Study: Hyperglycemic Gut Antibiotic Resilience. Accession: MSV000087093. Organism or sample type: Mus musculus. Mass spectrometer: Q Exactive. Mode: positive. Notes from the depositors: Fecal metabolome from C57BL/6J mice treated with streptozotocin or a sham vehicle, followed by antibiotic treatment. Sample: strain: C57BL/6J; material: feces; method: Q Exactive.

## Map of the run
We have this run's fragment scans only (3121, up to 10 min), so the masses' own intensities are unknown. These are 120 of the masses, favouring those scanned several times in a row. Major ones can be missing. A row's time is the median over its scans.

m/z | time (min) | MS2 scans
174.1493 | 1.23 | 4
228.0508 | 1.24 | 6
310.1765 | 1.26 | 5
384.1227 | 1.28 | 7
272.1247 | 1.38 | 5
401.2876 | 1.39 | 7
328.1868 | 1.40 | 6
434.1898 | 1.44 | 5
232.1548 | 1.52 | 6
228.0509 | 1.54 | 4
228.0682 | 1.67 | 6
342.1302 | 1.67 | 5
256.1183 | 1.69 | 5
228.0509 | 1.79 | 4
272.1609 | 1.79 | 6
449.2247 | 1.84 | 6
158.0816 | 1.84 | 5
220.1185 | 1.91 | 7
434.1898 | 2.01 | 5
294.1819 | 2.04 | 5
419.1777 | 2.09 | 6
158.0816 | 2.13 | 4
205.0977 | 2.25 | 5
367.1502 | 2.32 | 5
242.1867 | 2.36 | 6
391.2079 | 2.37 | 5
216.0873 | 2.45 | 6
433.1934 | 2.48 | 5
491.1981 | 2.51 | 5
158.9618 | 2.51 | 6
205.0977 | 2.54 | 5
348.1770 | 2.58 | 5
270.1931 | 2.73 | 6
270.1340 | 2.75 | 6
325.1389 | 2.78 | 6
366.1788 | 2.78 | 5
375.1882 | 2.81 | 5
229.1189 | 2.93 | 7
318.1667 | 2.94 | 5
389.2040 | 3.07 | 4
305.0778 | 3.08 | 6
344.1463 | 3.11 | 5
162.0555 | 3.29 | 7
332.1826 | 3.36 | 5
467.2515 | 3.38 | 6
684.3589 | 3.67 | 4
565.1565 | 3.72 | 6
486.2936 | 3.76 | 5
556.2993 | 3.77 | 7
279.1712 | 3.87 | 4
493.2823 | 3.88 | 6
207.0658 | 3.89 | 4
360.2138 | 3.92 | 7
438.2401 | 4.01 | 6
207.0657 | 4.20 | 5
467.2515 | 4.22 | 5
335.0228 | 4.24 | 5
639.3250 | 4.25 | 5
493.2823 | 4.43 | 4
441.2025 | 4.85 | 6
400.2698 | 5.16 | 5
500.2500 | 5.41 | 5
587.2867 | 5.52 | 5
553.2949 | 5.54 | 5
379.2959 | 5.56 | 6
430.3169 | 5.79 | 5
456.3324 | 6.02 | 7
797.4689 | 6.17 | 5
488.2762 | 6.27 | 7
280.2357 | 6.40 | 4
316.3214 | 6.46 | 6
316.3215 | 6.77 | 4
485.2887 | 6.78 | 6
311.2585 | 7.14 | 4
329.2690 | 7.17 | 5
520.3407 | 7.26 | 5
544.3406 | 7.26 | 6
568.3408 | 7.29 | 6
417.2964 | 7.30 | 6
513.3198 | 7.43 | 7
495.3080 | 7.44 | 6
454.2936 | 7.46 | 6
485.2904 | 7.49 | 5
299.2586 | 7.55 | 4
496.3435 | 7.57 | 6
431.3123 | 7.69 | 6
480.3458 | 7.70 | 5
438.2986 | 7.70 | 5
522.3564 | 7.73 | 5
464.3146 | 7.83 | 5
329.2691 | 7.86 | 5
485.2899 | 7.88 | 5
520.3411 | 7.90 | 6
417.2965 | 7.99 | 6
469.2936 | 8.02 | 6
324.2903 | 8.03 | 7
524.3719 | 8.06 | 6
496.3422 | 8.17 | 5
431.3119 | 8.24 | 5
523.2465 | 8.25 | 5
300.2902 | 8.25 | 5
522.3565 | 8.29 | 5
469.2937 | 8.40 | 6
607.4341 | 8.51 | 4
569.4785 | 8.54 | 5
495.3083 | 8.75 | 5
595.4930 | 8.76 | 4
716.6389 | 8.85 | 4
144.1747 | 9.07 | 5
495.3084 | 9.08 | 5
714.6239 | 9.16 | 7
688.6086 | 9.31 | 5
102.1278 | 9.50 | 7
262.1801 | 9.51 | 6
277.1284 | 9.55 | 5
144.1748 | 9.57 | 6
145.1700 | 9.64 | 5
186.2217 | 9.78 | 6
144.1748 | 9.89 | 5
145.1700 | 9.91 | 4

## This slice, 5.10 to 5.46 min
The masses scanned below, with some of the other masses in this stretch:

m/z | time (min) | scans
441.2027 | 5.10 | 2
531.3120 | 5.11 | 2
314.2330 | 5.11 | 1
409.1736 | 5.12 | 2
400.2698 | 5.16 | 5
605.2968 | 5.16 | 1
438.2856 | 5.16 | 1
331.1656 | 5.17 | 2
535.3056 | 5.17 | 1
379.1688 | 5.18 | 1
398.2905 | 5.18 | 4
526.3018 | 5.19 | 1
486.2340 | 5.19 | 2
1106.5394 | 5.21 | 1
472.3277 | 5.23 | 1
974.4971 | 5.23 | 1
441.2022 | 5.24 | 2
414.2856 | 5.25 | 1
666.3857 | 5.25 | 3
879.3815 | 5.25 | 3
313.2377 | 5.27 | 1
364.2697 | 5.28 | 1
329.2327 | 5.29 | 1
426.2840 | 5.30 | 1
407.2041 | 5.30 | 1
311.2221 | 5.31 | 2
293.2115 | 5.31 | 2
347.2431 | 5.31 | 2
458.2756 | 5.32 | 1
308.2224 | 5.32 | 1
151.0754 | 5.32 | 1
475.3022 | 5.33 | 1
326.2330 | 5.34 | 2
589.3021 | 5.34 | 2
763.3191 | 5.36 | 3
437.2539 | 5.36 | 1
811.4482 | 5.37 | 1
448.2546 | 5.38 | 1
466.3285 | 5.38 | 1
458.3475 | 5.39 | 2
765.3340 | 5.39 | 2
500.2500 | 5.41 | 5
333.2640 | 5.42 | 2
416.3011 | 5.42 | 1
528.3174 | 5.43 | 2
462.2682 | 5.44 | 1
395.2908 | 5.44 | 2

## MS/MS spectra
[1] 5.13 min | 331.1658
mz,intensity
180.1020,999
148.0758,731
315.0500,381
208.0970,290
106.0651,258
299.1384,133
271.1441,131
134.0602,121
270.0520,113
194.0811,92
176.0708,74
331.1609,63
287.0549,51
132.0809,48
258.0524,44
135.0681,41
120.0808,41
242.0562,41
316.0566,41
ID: The ion is C18H23N2O4+.
Assigned peaks:
- 106.0651 C7H8N+
- 120.0808 C8H10N+
- 132.0809 C9H10N+
- 134.0602 C8H8NO+
- 148.0758 C9H10NO+
- 176.0708 C10H10NO2+
- 180.1020 C10H14NO2+
- 194.0811 C10H12NO3+
- 208.0970 C11H14NO3+
- 271.1441 C16H19N2O2+ (loss of C2H4O2)
- 299.1384 C17H19N2O3+ (loss of CH4O)

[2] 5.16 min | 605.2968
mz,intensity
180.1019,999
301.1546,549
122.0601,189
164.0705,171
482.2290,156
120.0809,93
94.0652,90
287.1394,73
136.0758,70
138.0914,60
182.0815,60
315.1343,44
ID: Ion C33H41N4O7+, likely [M+H]+ of C33H40N4O7; structure open.
Assigned peaks:
- 94.0652 C6H8N+
- 120.0809 C8H10N+
- 122.0601 C7H8NO+
- 136.0758 C8H10NO+
- 138.0914 C8H12NO+
- 164.0705 C9H10NO2+
- 180.1019 C10H14NO2+
- 182.0815 C9H12NO3+
- 287.1394 C16H19N2O3+
- 301.1546 C17H21N2O3+
- 315.1343 C17H19N2O4+
- 482.2290 C26H32N3O6+

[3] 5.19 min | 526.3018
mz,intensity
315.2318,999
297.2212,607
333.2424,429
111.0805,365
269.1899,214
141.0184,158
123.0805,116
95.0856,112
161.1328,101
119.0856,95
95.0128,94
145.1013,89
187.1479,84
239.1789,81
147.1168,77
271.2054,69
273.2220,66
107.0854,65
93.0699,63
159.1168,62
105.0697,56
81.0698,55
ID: Ion C27H44NO9+, likely [M+NH4]+ of C27H40O9; structure open.
Assigned peaks:
- 81.0698 C6H9+
- 93.0699 C7H9+
- 95.0128 C5H3O2+
- 95.0856 C7H11+
- 105.0697 C8H9+
- 107.0854 C8H11+
- 111.0805 C7H11O+
- 119.0856 C9H11+
- 123.0805 C8H11O+
- 141.0184 C6H5O4+
- 145.1013 C11H13+
- 147.1168 C11H15+
- 159.1168 C12H15+
- 161.1328 C12H17+
- 187.1479 C14H19+
- 239.1789 C18H23+
- 269.1899 C19H25O+
- 271.2054 C19H27O+
- 273.2220 C19H29O+
- 297.2212 C21H29O+
- 315.2318 C21H31O2+
- 333.2424 C21H33O3+

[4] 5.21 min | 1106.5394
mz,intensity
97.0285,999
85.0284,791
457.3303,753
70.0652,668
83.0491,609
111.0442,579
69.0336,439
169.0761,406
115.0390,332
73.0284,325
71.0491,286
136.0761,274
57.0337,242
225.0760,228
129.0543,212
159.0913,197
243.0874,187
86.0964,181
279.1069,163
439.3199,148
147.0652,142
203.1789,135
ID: The ion is C52H84NO24+.
Assigned peaks:
- 57.0337 C3H5O+
- 69.0336 C4H5O+
- 71.0491 C4H7O+
- 73.0284 C3H5O2+
- 83.0491 C5H7O+
- 85.0284 C4H5O2+
- 97.0285 C5H5O2+
- 111.0442 C6H7O2+
- 115.0390 C5H7O3+
- 129.0543 C6H9O3+
- 147.0652 C6H11O4+
- 203.1789 C15H23+
- 225.0760 C11H13O5+
- 243.0874 C11H15O6+
- 279.1069 C11H19O8+
- 439.3199 C29H43O3+
- 457.3303 C29H45O4+

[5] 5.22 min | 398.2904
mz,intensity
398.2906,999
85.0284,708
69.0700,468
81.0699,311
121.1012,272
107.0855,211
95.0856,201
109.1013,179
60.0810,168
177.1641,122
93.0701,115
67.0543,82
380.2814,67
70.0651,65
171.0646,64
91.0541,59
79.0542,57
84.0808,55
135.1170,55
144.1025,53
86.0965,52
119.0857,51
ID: Lipid: CAR 15:2;O (C22H39NO5, [M+H]+).
Assigned peaks:
- 60.0810 C3H10N+
- 67.0543 C5H7+
- 69.0700 C5H9+
- 70.0651 C4H8N+
- 79.0542 C6H7+
- 81.0699 C6H9+
- 84.0808 C5H10N+
- 85.0284 C4H5O2+
- 86.0965 C5H12N+
- 91.0541 C7H7+
- 93.0701 C7H9+
- 95.0856 C7H11+
- 107.0855 C8H11+
- 109.1013 C8H13+
- 119.0857 C9H11+
- 121.1012 C9H13+
- 135.1170 C10H15+
- 144.1025 C7H14NO2+
- 171.0646 C8H11O4+
- 177.1641 C13H21+
- 398.2906 C22H40NO5+ (precursor)

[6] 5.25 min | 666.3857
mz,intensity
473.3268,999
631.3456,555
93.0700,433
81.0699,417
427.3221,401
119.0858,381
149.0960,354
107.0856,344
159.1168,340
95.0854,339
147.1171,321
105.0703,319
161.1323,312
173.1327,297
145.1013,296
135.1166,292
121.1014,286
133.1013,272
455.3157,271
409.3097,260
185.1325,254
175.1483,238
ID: Ion C35H56NO11+, likely [M+NH4]+ of C35H52O11; structure open.
Assigned peaks:
- 81.0699 C6H9+
- 93.0700 C7H9+
- 95.0854 C7H11+
- 105.0703 C8H9+
- 107.0856 C8H11+
- 119.0858 C9H11+
- 121.1014 C9H13+
- 133.1013 C10H13+
- 135.1166 C10H15+
- 145.1013 C11H13+
- 147.1171 C11H15+
- 149.0960 C10H13O+
- 159.1168 C12H15+
- 161.1323 C12H17+
- 173.1327 C13H17+
- 175.1483 C13H19+
- 185.1325 C14H17+
- 409.3097 C28H41O2+
- 427.3221 C28H43O3+
- 455.3157 C29H43O4+
- 473.3268 C29H45O5+

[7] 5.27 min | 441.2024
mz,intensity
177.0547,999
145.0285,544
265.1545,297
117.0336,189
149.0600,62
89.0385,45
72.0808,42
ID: Tentative: Diferuloyl putrescine (C24H28N2O6, [M+H]+), COc1cc(C=CC(=O)NCCCCNC(=O)C=Cc2ccc(O)c(OC)c2)ccc1O, or a close isomer.
Assigned peaks:
- 117.0336 C8H5O+
- 145.0285 C9H5O2+
- 149.0600 C9H9O2+
- 177.0547 C10H9O3+
- 265.1545 C14H21N2O3+

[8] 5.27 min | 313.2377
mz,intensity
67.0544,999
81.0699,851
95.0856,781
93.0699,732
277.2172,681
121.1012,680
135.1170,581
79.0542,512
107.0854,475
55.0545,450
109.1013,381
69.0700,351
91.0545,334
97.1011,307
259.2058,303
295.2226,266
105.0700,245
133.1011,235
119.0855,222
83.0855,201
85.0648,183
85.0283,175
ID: Losses from the precursor: 2 H2O to 277.2172, 3 H2O to 259.2058. Small ions: 135.1170 C10H15+, 121.1012 C9H13+, 109.1013 C8H13+, 107.0854 C8H11+, 105.0700 C8H9+, 97.1011 C7H13+, 95.0856 C7H11+, 93.0699 C7H9+, 91.0545 C7H7+, 85.0648 C5H9O+, 85.0283 C4H5O2+, 83.0855 C6H11+, 81.0699 C6H9+, 79.0542 C6H7+, 69.0700 C5H9+, 67.0544 C5H7+, 55.0545 C4H7+. Possible markers: 91.0545 (benzyl or tropylium). No confident formula. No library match.

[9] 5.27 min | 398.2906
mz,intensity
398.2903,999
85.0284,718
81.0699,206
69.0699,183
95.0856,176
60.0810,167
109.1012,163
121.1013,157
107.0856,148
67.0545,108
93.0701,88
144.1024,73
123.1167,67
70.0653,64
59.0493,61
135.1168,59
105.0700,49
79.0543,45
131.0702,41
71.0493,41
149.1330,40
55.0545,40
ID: Level 3: CAR 15:2;O | C22H39NO5 | [M+H]+.
Assigned peaks:
- 55.0545 C4H7+
- 59.0493 C3H7O+
- 60.0810 C3H10N+
- 67.0545 C5H7+
- 69.0699 C5H9+
- 70.0653 C4H8N+
- 71.0493 C4H7O+
- 79.0543 C6H7+
- 81.0699 C6H9+
- 85.0284 C4H5O2+
- 93.0701 C7H9+
- 95.0856 C7H11+
- 105.0700 C8H9+
- 107.0856 C8H11+
- 109.1012 C8H13+
- 121.1013 C9H13+
- 123.1167 C9H15+
- 131.0702 C6H11O3+
- 135.1168 C10H15+
- 144.1024 C7H14NO2+
- 149.1330 C11H17+
- 398.2903 C22H40NO5+ (precursor)

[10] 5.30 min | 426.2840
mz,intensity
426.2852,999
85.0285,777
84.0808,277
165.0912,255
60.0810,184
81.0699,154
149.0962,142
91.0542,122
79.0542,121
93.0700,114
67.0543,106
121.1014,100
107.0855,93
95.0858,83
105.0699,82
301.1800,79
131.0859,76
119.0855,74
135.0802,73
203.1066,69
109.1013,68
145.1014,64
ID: CAR 16:3;O2, C23H39NO6, [M+H]+; acylcarnitine by its class-specific fragments.
Assigned peaks:
- 60.0810 C3H10N+
- 67.0543 C5H7+
- 79.0542 C6H7+
- 81.0699 C6H9+
- 84.0808 C5H10N+
- 85.0285 C4H5O2+
- 91.0542 C7H7+
- 93.0700 C7H9+
- 95.0858 C7H11+
- 105.0699 C8H9+
- 107.0855 C8H11+
- 109.1013 C8H13+
- 119.0855 C9H11+
- 121.1014 C9H13+
- 131.0859 C10H11+
- 135.0802 C9H11O+
- 145.1014 C11H13+
- 149.0962 C10H13O+
- 165.0912 C10H13O2+
- 203.1066 C13H15O2+
- 426.2852 C23H40NO6+ (precursor)

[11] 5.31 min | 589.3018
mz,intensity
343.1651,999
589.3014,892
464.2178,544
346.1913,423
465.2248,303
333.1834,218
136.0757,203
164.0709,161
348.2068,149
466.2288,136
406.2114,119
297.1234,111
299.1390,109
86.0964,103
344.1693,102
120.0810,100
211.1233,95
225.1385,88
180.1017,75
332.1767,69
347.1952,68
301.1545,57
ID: Ion C33H41N4O6+, likely [M+H]+ of C33H40N4O6; structure open.
Assigned peaks:
- 86.0964 C5H12N+
- 120.0810 C8H10N+
- 136.0757 C8H10NO+
- 164.0709 C9H10NO2+
- 180.1017 C10H14NO2+
- 211.1233 C14H15N2+
- 225.1385 C15H17N2+
- 297.1234 C17H17N2O3+
- 299.1390 C17H19N2O3+
- 301.1545 C17H21N2O3+
- 332.1767 C21H22N3O+
- 333.1834 C21H23N3O+•
- 343.1651 C19H23N2O4+
- 346.1913 C22H24N3O+
- 348.2068 C22H26N3O+
- 406.2114 C24H28N3O3+
- 464.2178 C26H30N3O5+
- 465.2248 C26H31N3O5+•
- 589.3014 C33H41N4O6+ (precursor)
Chance of each structure for C33H40N4O6 [M+H]+:
- CC=C1C(=Cc2[nH]c(C=C3N=C(CC4NC(=O)C(CC)=C4C)C(C)=C3CCC(=O)O)c(CCC(=O)O)c2C)NC(=O)C1C (in silico) (12%)
- other (88%)

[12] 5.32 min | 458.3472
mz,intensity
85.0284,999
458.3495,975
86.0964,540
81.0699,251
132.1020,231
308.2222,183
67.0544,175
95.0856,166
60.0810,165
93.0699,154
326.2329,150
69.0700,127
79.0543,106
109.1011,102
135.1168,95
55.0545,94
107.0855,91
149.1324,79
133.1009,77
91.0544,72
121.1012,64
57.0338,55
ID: acylcarnitine; CAR 18:1;O2; C25H47NO6; [M+H]+. The places of the oxygens and of any double bond are not determined.
Assigned peaks:
- 55.0545 C4H7+
- 57.0338 C3H5O+
- 60.0810 C3H10N+
- 67.0544 C5H7+
- 69.0700 C5H9+
- 79.0543 C6H7+
- 81.0699 C6H9+
- 85.0284 C4H5O2+
- 86.0964 C5H12N+
- 91.0544 C7H7+
- 93.0699 C7H9+
- 95.0856 C7H11+
- 107.0855 C8H11+
- 109.1011 C8H13+
- 121.1012 C9H13+
- 132.1020 C6H14NO2+
- 133.1009 C10H13+
- 135.1168 C10H15+
- 149.1324 C11H17+
- 326.2329 C18H32NO4+
- 458.3495 C25H48NO6+ (precursor)

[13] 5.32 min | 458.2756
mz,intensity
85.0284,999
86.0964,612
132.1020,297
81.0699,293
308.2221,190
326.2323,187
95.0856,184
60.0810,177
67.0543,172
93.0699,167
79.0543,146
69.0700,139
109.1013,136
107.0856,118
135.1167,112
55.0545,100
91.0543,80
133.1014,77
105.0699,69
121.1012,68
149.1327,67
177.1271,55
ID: The ion is C23H40NO8+. Likely class: Carboxylic acids and derivatives.
Assigned peaks:
- 55.0545 C4H7+
- 60.0810 C3H10N+
- 67.0543 C5H7+
- 69.0700 C5H9+
- 79.0543 C6H7+
- 81.0699 C6H9+
- 85.0284 C4H5O2+
- 86.0964 C5H12N+
- 91.0543 C7H7+
- 93.0699 C7H9+
- 95.0856 C7H11+
- 105.0699 C8H9+
- 107.0856 C8H11+
- 109.1013 C8H13+
- 121.1012 C9H13+
- 132.1020 C6H14NO2+
- 133.1014 C10H13+
- 135.1167 C10H15+
- 149.1327 C11H17+
- 177.1271 C12H17O+
- 308.2221 C18H30NO3+
- 326.2323 C18H32NO4+

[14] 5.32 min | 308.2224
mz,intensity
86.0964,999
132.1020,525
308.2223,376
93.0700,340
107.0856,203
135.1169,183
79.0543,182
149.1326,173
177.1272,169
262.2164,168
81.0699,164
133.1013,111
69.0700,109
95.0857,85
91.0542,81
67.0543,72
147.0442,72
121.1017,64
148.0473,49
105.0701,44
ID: The ion is C18H30NO3+. Likely class: Carboxylic acids and derivatives.
Assigned peaks:
- 67.0543 C5H7+
- 69.0700 C5H9+
- 79.0543 C6H7+
- 81.0699 C6H9+
- 86.0964 C5H12N+
- 91.0542 C7H7+
- 93.0700 C7H9+
- 95.0857 C7H11+
- 105.0701 C8H9+
- 107.0856 C8H11+
- 121.1017 C9H13+
- 132.1020 C6H14NO2+
- 133.1013 C10H13+
- 135.1169 C10H15+
- 147.0442 C9H7O2+
- 149.1326 C11H17+
- 177.1272 C12H17O+
- 262.2164 C17H28NO+ (loss of CH2O2)
- 308.2223 C18H30NO3+ (precursor)

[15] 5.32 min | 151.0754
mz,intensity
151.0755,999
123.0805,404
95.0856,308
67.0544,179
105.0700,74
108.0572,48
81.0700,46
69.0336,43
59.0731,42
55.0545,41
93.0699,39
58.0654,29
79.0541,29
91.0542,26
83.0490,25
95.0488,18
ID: The ion is C9H11O2+.
Assigned peaks:
- 55.0545 C4H7+ (loss of C5H4O2)
- 67.0544 C5H7+ (loss of C4H4O2)
- 69.0336 C4H5O+ (loss of C5H6O)
- 79.0541 C6H7+ (loss of C3H4O2)
- 81.0700 C6H9+ (loss of C3H2O2)
- 83.0490 C5H7O+ (loss of C4H4O)
- 91.0542 C7H7+ (loss of C2H4O2)
- 93.0699 C7H9+ (loss of C2H2O2)
- 95.0488 C6H7O+ (loss of C3H4O)
- 95.0856 C7H11+ (loss of C2O2)
- 105.0700 C8H9+ (loss of CH2O2)
- 108.0572 C7H8O+•
- 123.0805 C8H11O+ (loss of CO)
- 151.0755 C9H11O2+ (precursor)

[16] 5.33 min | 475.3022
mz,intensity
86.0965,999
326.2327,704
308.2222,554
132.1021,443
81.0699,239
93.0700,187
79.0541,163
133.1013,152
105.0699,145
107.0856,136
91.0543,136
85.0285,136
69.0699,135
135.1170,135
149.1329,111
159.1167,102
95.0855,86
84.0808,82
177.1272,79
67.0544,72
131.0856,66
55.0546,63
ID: Ion C23H43N2O8+, likely [M+NH4]+ of C23H39NO8; structure open.
Assigned peaks:
- 55.0546 C4H7+
- 67.0544 C5H7+
- 69.0699 C5H9+
- 79.0541 C6H7+
- 81.0699 C6H9+
- 84.0808 C5H10N+
- 85.0285 C4H5O2+
- 86.0965 C5H12N+
- 91.0543 C7H7+
- 93.0700 C7H9+
- 95.0855 C7H11+
- 105.0699 C8H9+
- 107.0856 C8H11+
- 131.0856 C10H11+
- 132.1021 C6H14NO2+
- 133.1013 C10H13+
- 135.1170 C10H15+
- 149.1329 C11H17+
- 159.1167 C12H15+
- 177.1272 C12H17O+
- 308.2222 C18H30NO3+
- 326.2327 C18H32NO4+
Chance of each structure for C23H39NO8 [M+NH4]+:
- CCC=CCC1C(CC(=O)NC(C(=O)O)C(C)CC)CCC1OC1OCC(O)C(O)C1O (in silico) (10%)
- other (90%)

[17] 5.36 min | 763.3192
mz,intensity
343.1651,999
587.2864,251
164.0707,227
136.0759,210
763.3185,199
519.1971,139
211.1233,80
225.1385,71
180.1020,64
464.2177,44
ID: Tentative composition C39H47N4O12+.
Assigned peaks:
- 136.0759 C8H10NO+
- 164.0707 C9H10NO2+
- 180.1020 C10H14NO2+
- 211.1233 C14H15N2+
- 225.1385 C15H17N2+
- 343.1651 C19H23N2O4+
- 464.2177 C26H30N3O5+
- 519.1971 C25H31N2O10+
- 587.2864 C33H39N4O6+
- 763.3185 C39H47N4O12+ (precursor)

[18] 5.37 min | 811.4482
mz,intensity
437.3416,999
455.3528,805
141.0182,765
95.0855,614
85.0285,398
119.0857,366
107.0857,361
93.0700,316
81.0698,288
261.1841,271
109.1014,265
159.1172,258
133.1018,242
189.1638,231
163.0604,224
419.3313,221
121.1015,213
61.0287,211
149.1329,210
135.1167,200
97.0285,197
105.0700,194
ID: Spinasaponin B, CC1(C)CCC2(C(=O)O)CCC3(C)C(=CCC4C5(C)CCC(OC6OC(C(=O)O)C(O)C(OC7OC(CO)C(O)C(O)C7O)C6O)C(C)(CO)C5CCC43C)C2C1 or a close isomer (C42H66O15, [M+H]+). Likely class: Prenol lipids.
Assigned peaks:
- 61.0287 C2H5O2+
- 81.0698 C6H9+
- 85.0285 C4H5O2+
- 93.0700 C7H9+
- 95.0855 C7H11+
- 97.0285 C5H5O2+
- 105.0700 C8H9+
- 107.0857 C8H11+
- 109.1014 C8H13+
- 119.0857 C9H11+
- 121.1015 C9H13+
- 133.1018 C10H13+
- 135.1167 C10H15+
- 141.0182 C6H5O4+
- 149.1329 C11H17+
- 159.1172 C12H15+
- 163.0604 C6H11O5+
- 189.1638 C14H21+
- 419.3313 C30H43O+
- 437.3416 C30H45O2+
- 455.3528 C30H47O3+

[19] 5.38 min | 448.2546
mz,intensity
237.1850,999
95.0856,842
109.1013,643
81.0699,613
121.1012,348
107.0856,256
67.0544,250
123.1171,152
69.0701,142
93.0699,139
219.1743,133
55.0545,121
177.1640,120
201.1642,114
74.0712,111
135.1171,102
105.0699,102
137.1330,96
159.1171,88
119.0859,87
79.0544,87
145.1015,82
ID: Ion C21H38NO9+, likely [M+NH4]+ of C21H34O9; structure open.
Assigned peaks:
- 55.0545 C4H7+
- 67.0544 C5H7+
- 69.0701 C5H9+
- 79.0544 C6H7+
- 81.0699 C6H9+
- 93.0699 C7H9+
- 95.0856 C7H11+
- 105.0699 C8H9+
- 107.0856 C8H11+
- 109.1013 C8H13+
- 119.0859 C9H11+
- 121.1012 C9H13+
- 123.1171 C9H15+
- 135.1171 C10H15+
- 137.1330 C10H17+
- 145.1015 C11H13+
- 159.1171 C12H15+
- 177.1640 C13H21+
- 201.1642 C15H21+
- 219.1743 C15H23O+
- 237.1850 C15H25O2+

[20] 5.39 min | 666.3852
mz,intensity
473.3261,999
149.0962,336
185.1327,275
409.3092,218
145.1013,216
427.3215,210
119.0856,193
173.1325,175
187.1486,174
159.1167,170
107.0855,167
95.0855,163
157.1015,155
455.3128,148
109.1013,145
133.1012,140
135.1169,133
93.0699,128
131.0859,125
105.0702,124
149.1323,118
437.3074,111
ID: Ion C35H56NO11+, likely [M+NH4]+ of C35H52O11; structure open.
Assigned peaks:
- 93.0699 C7H9+
- 95.0855 C7H11+
- 105.0702 C8H9+
- 107.0855 C8H11+
- 109.1013 C8H13+
- 119.0856 C9H11+
- 131.0859 C10H11+
- 133.1012 C10H13+
- 135.1169 C10H15+
- 145.1013 C11H13+
- 149.0962 C10H13O+
- 149.1323 C11H17+
- 157.1015 C12H13+
- 159.1167 C12H15+
- 173.1325 C13H17+
- 185.1327 C14H17+
- 187.1486 C14H19+
- 409.3092 C28H41O2+
- 427.3215 C28H43O3+
- 437.3074 C32H39N+•
- 473.3261 C29H45O5+

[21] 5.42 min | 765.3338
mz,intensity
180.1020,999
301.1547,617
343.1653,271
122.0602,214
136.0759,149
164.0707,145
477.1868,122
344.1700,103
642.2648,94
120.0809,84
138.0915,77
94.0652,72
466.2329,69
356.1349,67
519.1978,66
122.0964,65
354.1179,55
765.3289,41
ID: Ion C39H49N4O12+, likely [M+H]+ of C39H48N4O12; structure open. Likely class: Tetrapyrroles and derivatives.
Assigned peaks:
- 94.0652 C6H8N+
- 120.0809 C8H10N+
- 122.0602 C7H8NO+
- 122.0964 C8H12N+
- 136.0759 C8H10NO+
- 138.0915 C8H12NO+
- 164.0707 C9H10NO2+
- 180.1020 C10H14NO2+
- 301.1547 C17H21N2O3+
- 343.1653 C19H23N2O4+
- 354.1179 C16H20NO8+
- 356.1349 C16H22NO8+
- 466.2329 C26H32N3O5+
- 477.1868 C23H29N2O9+
- 519.1978 C25H31N2O10+
- 642.2648 C32H40N3O11+
- 765.3289 C39H49N4O12+ (precursor)

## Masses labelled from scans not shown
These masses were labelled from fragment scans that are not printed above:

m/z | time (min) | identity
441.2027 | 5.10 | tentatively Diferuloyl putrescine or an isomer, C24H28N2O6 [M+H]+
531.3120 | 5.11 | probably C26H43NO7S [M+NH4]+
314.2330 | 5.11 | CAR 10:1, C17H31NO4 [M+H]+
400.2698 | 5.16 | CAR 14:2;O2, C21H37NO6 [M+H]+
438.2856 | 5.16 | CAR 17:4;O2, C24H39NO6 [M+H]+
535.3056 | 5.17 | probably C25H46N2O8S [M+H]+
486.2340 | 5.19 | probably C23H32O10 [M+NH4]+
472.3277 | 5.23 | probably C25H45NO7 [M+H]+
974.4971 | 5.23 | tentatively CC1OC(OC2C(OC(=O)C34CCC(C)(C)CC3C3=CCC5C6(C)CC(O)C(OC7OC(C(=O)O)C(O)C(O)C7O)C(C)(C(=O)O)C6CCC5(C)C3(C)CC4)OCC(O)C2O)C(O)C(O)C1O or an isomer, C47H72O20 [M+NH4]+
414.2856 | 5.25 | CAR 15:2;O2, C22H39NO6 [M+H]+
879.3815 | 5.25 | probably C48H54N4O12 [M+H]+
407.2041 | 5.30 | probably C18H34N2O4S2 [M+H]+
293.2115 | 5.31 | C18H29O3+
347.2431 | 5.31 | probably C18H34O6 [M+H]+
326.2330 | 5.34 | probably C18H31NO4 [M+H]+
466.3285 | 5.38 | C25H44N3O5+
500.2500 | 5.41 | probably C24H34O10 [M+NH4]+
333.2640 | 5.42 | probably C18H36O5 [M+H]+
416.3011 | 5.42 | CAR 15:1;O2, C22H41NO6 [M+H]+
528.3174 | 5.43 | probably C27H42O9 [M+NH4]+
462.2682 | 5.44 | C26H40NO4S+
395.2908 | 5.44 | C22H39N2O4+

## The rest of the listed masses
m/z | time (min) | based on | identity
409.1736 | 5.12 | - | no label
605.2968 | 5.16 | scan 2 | probably C33H40N4O7 [M+H]+
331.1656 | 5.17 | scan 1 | C18H23N2O4+
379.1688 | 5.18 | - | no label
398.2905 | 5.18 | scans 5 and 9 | CAR 15:2;O, C22H39NO5 [M+H]+
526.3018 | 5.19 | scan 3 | probably C27H40O9 [M+NH4]+
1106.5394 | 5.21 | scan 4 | C52H84NO24+
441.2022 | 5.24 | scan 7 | tentatively Diferuloyl putrescine or an isomer, C24H28N2O6 [M+H]+
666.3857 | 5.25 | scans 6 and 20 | probably C35H52O11 [M+NH4]+
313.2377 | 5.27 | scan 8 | no label
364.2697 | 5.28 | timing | probably [M+NH4]+ of the molecule that gives 347.2431 (C18H34O6)
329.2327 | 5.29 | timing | probably [M+H-H2O]+ of the molecule that gives 347.2431 (C18H34O6)
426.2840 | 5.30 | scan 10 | CAR 16:3;O2, C23H39NO6 [M+H]+
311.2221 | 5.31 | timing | probably [M+H-2H2O]+ of the molecule that gives 347.2431 (C18H34O6)
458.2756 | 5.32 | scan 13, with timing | probably [M+H]+ of the molecule that gives 475.3022 (C23H39NO8)
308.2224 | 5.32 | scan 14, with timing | probably [M+H-H2O]+ of the molecule that gives 326.2330 (C18H31NO4)
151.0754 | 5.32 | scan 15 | C9H11O2+
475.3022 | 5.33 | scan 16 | probably C23H39NO8 [M+NH4]+
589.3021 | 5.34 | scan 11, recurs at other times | probably C33H40N4O6 [M+H]+ (perhaps background, or a peak's tail)
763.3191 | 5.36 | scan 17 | tentatively C39H47N4O12+
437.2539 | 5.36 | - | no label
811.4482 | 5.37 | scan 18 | Spinasaponin B or an isomer, C42H66O15 [M+H]+
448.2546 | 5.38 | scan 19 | probably C21H34O9 [M+NH4]+
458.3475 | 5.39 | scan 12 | CAR 18:1;O2, C25H47NO6 [M+H]+
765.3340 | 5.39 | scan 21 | probably C39H48N4O12 [M+H]+

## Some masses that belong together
- At 5.31 min, 4 masses probably come from one molecule, C18H34O6: 347.2431 [M+H]+, 364.2697 [M+NH4]+, 329.2327 [M+H-H2O]+ and 311.2221 [M+H-2H2O]+.
- At 5.33 min, 2 masses probably come from one molecule, C23H39NO8: 475.3022 [M+NH4]+ and 458.2756 [M+H]+.
- At 5.34 min, 2 masses probably come from one molecule, C18H31NO4: 326.2330 [M+H]+ and 308.2224 [M+H-H2O]+.